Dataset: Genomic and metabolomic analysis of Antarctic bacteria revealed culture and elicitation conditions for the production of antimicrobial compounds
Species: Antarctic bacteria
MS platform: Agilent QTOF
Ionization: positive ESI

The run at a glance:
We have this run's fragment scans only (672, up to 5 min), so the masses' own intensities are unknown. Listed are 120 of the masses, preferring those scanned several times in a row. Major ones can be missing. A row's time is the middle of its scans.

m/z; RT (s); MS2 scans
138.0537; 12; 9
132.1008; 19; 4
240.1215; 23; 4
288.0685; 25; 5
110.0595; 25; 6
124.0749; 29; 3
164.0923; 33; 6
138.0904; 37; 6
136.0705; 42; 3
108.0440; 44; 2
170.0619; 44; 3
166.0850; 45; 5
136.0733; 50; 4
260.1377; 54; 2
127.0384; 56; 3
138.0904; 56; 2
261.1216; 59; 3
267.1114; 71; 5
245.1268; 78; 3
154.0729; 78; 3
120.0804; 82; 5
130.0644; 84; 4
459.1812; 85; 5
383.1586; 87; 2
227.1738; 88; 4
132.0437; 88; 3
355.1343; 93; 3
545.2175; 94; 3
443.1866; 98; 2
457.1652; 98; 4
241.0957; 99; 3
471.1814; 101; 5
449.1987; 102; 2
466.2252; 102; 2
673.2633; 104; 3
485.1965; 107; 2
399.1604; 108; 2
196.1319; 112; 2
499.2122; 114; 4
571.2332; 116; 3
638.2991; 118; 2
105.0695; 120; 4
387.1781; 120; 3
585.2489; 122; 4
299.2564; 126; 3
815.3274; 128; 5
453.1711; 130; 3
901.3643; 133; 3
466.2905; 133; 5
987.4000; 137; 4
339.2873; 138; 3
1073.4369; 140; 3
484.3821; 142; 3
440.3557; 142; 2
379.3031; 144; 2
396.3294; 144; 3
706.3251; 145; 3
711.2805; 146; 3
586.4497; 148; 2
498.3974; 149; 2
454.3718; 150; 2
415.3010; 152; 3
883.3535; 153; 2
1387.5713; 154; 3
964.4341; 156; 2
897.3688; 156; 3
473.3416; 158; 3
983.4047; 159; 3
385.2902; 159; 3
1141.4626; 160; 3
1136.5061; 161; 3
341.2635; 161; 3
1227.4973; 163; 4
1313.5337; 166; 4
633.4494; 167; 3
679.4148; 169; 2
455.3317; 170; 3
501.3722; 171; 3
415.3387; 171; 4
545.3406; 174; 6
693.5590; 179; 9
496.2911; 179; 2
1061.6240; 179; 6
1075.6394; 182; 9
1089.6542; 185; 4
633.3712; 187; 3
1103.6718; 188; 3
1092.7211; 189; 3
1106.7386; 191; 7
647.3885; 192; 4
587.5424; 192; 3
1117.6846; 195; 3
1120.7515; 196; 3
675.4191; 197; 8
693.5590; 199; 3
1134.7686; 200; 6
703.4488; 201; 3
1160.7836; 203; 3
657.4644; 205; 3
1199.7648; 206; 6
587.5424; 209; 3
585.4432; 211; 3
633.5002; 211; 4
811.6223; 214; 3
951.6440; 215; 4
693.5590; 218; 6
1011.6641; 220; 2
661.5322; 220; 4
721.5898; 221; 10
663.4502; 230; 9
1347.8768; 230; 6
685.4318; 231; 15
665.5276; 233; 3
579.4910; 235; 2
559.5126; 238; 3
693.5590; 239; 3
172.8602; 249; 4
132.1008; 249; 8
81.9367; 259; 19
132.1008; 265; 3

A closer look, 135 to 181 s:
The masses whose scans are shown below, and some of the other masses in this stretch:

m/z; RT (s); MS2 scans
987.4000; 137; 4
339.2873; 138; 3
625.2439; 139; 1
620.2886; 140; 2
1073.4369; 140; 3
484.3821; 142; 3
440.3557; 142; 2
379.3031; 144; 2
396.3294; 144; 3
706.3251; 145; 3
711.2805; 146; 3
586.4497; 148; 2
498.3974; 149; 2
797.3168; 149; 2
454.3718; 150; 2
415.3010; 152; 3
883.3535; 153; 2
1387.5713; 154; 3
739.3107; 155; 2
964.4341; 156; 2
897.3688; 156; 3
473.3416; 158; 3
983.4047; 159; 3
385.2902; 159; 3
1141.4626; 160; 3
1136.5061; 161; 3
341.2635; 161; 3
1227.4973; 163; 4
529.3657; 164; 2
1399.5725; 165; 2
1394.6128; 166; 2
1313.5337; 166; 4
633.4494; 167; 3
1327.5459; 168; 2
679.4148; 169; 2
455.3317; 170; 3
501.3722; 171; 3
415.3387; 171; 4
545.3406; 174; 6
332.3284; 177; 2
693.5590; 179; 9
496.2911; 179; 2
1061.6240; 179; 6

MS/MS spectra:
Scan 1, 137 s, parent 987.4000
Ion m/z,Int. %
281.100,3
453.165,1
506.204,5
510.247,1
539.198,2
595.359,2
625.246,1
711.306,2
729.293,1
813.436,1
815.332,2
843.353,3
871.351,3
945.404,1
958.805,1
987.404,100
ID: C44H68NaO23+; most likely C44H68O23 as [M+Na]+. No structure assigned. A better scan would help confirm this.
Chance of each structure for C44H68O23 [M+Na]+:
- CC(O)CC(=O)OC(C)CC(=O)OC(C)CC(=O)OC(C)CC(=O)OC(C)CC(=O)OC(C)CC(=O)OC(C)CC(=O)OC(C)CC(=O)OC(C)CC(=O)OC(C)CC(=O)OC(C)CC(=O)O (in silico) 16%
- not listed 84%

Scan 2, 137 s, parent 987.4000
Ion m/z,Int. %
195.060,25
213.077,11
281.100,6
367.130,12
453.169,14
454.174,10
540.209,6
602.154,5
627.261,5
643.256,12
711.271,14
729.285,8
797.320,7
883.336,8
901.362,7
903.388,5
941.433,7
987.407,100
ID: C44H68NaO23+; most likely C44H68O23 as [M+Na]+. No structure assigned. A better scan would help confirm this.
Chance of each structure for C44H68O23 [M+Na]+:
- CC(O)CC(=O)OC(C)CC(=O)OC(C)CC(=O)OC(C)CC(=O)OC(C)CC(=O)OC(C)CC(=O)OC(C)CC(=O)OC(C)CC(=O)OC(C)CC(=O)OC(C)CC(=O)OC(C)CC(=O)O (in silico) 16%
- not listed 84%

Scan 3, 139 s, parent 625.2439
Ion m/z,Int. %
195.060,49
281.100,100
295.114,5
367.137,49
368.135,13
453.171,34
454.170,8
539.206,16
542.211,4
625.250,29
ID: Tentatively CC1CC(=O)OC(C)CC(=O)OC(C)CC(=O)OC(C)CC(=O)OC(C)CC(=O)OC(C)CC(=O)OC(C)CC(=O)O1 (C28H42O14, [M+Na]+). Class: Carboxylic acids and derivatives.
Chance of each structure for C28H42O14 [M+Na]+:
- CC1CC(=O)OC(C)CC(=O)OC(C)CC(=O)OC(C)CC(=O)OC(C)CC(=O)OC(C)CC(=O)OC(C)CC(=O)O1 59%
- CCC1OC(=O)C(CC)OC(=O)C(CC)OC(=O)C(CC)OC(=O)C(CC)OC(=O)C(CC)OC(=O)C(CC)OC1=O 6%
- not listed 35%

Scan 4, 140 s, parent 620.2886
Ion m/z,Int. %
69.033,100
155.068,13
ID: Comes out with scan 3, and together they fit one molecule, C28H42O14, as [M+Na]+ there and [M+NH4]+ here. So this ion is probably C28H46NO14+.

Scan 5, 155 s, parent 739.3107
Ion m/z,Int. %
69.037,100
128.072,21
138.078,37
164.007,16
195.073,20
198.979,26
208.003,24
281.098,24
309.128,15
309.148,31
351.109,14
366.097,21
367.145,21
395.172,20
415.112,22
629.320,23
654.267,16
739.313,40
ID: By mass alone: 128.072 C6H10NO2+. No confident formula. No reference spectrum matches.

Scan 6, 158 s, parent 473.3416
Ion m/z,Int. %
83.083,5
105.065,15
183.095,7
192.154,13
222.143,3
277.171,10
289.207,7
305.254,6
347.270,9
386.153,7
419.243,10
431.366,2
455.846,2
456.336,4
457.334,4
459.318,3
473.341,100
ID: Ion formula C24H50NaO7+; adduct and structure open. Another ion of the same compound would help confirm this.

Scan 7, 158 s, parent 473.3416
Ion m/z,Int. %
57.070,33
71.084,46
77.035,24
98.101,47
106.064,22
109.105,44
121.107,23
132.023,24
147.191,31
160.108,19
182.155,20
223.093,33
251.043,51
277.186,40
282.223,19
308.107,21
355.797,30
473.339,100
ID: Ion formula C24H50NaO7+; adduct and structure open. Another ion of the same compound would help confirm this. Much of the strong signal is not assigned to this ion.

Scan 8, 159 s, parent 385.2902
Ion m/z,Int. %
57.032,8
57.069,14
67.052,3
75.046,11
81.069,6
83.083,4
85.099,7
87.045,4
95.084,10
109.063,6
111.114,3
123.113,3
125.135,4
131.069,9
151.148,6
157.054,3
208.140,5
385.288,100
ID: Assigned ions: 131.069 C6H11O3+, 81.069 C6H9+, 57.069 C4H9+, 57.032 C3H5O+. Tentative composition C20H42NaO5+.
Chance of each structure for C20H42O5 [M+Na]+:
- 3-(2-hydroxy-3-tetradecoxypropoxy)propane-1,2-diol, CCCCCCCCCCCCCCOCC(O)COCC(O)CO 24%
- not listed 76%

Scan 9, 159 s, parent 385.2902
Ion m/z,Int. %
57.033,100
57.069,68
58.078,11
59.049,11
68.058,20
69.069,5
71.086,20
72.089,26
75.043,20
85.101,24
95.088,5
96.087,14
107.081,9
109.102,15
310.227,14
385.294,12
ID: Tentatively 3,6,9,12-Tetraoxatetracosan-1-ol, CCCCCCCCCCCCOCCOCCOCCOCCO or a related isomer (C20H42O5, [M+Na]+). Another ion of the same compound would help confirm this.

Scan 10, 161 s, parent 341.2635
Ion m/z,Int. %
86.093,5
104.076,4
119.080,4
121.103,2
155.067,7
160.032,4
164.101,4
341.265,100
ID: Ion formula C18H38NaO4+; adduct and structure open. Another ion of the same compound would help confirm this.

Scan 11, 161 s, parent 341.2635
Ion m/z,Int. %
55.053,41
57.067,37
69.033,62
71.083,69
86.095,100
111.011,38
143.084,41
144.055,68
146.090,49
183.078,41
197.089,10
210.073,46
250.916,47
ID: By mass alone: 86.095 C5H12N+, 55.053 C4H7+. No confident formula. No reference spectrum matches.

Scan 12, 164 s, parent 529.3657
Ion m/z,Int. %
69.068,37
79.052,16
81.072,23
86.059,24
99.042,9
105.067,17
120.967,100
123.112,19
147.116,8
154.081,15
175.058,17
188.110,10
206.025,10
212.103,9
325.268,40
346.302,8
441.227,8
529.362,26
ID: By mass alone: 86.059 C4H8NO+. No confident formula. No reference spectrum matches.

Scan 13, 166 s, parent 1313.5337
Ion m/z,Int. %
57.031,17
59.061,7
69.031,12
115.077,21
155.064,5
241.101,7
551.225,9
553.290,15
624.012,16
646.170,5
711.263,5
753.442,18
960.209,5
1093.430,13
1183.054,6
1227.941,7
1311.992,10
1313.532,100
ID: By mass alone: 115.077 C6H11O2+, 59.061 C2H7N2+. No confident formula. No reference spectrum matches.

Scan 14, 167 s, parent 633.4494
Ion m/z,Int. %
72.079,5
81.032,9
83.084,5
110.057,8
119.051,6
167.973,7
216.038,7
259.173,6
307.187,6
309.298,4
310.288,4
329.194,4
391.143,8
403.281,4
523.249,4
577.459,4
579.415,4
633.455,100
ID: Losses from the precursor: 3 H2O to 579.415. By mass alone: 72.079 C4H10N+. No confident formula. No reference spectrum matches.

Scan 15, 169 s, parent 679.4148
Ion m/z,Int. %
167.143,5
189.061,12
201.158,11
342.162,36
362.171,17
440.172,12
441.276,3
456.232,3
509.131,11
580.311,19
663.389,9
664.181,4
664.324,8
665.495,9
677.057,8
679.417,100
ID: Tentative composition C39H60NaO8+. Another ion of the same compound would help confirm this.

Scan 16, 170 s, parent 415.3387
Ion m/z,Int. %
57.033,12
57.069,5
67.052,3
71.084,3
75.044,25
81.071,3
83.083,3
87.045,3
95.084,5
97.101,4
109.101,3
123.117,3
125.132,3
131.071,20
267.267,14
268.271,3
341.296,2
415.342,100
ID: C24H47O5+; most likely C24H46O5 as [M+H]+. No structure assigned.
Chance of each structure for C24H48O6 [M+H-H2O]+:
- 3-(2,3-Dihydroxypropoxy)-2-hydroxypropyl stearate, CCCCCCCCCCCCCCCCCC(=O)OCC(O)COCC(O)CO 11%
- [2-(2,3-dihydroxypropoxy)-3-hydroxypropyl] octadecanoate, CCCCCCCCCCCCCCCCCC(=O)OCC(CO)OCC(O)CO 3%
- not listed 86%

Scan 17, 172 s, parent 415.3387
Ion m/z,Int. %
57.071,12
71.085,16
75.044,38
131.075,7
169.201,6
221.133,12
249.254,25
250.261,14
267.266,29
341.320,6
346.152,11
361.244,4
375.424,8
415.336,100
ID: By mass alone: 75.044 C3H7O2+, 71.085 C5H11+, 57.071 C4H9+. No confident formula. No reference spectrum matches.

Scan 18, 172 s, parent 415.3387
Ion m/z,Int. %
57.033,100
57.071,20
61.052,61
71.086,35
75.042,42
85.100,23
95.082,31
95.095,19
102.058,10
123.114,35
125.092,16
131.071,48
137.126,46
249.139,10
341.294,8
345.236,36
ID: By mass alone: 85.100 C6H13+, 71.086 C5H11+, 57.071 C4H9+, 57.033 C3H5O+. No confident formula. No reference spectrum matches.

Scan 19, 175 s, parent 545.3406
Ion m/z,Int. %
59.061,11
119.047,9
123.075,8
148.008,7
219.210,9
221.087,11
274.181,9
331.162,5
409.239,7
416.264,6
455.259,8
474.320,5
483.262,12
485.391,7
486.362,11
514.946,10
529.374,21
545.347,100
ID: By mass alone: 59.061 C2H7N2+. No confident formula. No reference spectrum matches.

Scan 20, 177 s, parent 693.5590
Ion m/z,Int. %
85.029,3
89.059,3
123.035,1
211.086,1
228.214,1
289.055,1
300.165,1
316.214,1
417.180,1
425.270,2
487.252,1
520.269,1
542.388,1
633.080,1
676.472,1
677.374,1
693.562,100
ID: By mass alone: 89.059 C4H9O2+, 85.029 C4H5O2+. No confident formula. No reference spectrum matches.

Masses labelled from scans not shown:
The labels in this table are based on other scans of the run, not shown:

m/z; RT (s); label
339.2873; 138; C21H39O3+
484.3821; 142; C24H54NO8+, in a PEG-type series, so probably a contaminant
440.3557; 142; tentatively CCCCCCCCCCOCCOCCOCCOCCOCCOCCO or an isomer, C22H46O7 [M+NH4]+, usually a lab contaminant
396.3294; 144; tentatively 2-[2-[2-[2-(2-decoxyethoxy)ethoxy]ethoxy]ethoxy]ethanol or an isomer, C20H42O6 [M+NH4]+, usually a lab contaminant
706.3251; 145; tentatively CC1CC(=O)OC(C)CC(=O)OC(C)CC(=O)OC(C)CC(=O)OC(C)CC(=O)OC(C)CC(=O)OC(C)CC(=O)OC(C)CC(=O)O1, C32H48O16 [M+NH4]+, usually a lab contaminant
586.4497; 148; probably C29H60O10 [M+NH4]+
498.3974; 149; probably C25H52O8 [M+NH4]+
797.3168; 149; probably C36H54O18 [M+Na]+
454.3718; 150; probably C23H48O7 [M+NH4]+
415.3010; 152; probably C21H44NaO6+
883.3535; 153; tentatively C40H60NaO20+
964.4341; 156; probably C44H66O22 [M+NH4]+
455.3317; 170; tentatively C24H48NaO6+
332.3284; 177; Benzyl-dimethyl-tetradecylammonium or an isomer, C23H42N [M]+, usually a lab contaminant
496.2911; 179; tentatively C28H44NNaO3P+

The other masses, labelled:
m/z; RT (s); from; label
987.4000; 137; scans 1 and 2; probably C44H68O23 [M+Na]+
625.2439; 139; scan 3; tentatively CC1CC(=O)OC(C)CC(=O)OC(C)CC(=O)OC(C)CC(=O)OC(C)CC(=O)OC(C)CC(=O)OC(C)CC(=O)O1, C28H42O14 [M+Na]+, usually a lab contaminant
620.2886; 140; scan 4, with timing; probably [M+NH4]+ of the molecule that gives 625.2439 (C28H42O14), usually a lab contaminant
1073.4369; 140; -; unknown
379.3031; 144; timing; probably [M+H]+ of the molecule that gives 396.3294 (C20H42O6), usually a lab contaminant
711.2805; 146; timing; probably [M+Na]+ of the molecule that gives 706.3251 (C32H48O16), usually a lab contaminant
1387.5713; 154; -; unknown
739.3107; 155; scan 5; unknown
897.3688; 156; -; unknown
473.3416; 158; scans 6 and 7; probably C24H50NaO7+
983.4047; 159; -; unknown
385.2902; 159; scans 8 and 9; tentatively 3,6,9,12-Tetraoxatetracosan-1-ol or an isomer, C20H42O5 [M+Na]+, usually a lab contaminant
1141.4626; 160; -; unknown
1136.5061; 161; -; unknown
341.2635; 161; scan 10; probably C18H38NaO4+
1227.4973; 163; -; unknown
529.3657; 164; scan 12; unknown
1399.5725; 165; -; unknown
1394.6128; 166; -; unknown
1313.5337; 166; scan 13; unknown
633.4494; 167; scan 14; unknown
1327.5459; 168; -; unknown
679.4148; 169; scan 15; tentatively C39H60NaO8+
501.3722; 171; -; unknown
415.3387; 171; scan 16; probably C24H46O5 [M+H]+
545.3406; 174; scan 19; unknown
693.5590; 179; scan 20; unknown
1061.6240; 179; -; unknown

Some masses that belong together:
- At 139 s, 2 masses probably come from one molecule, tentatively CC1CC(=O)OC(C)CC(=O)OC(C)CC(=O)OC(C)CC(=O)OC(C)CC(=O)OC(C)CC(=O)OC(C)CC(=O)O1 (C28H42O14), usually a lab contaminant: 625.2439 [M+Na]+ and 620.2886 [M+NH4]+.
- At 144 s, 2 masses probably come from one molecule, tentatively 2-[2-[2-[2-(2-decoxyethoxy)ethoxy]ethoxy]ethoxy]ethanol or an isomer (C20H42O6), usually a lab contaminant: 396.3294 [M+NH4]+ and 379.3031 [M+H]+.
- At 145 s, 2 masses probably come from one molecule, tentatively CC1CC(=O)OC(C)CC(=O)OC(C)CC(=O)OC(C)CC(=O)OC(C)CC(=O)OC(C)CC(=O)OC(C)CC(=O)OC(C)CC(=O)O1 (C32H48O16), usually a lab contaminant: 706.3251 [M+NH4]+ and 711.2805 [M+Na]+.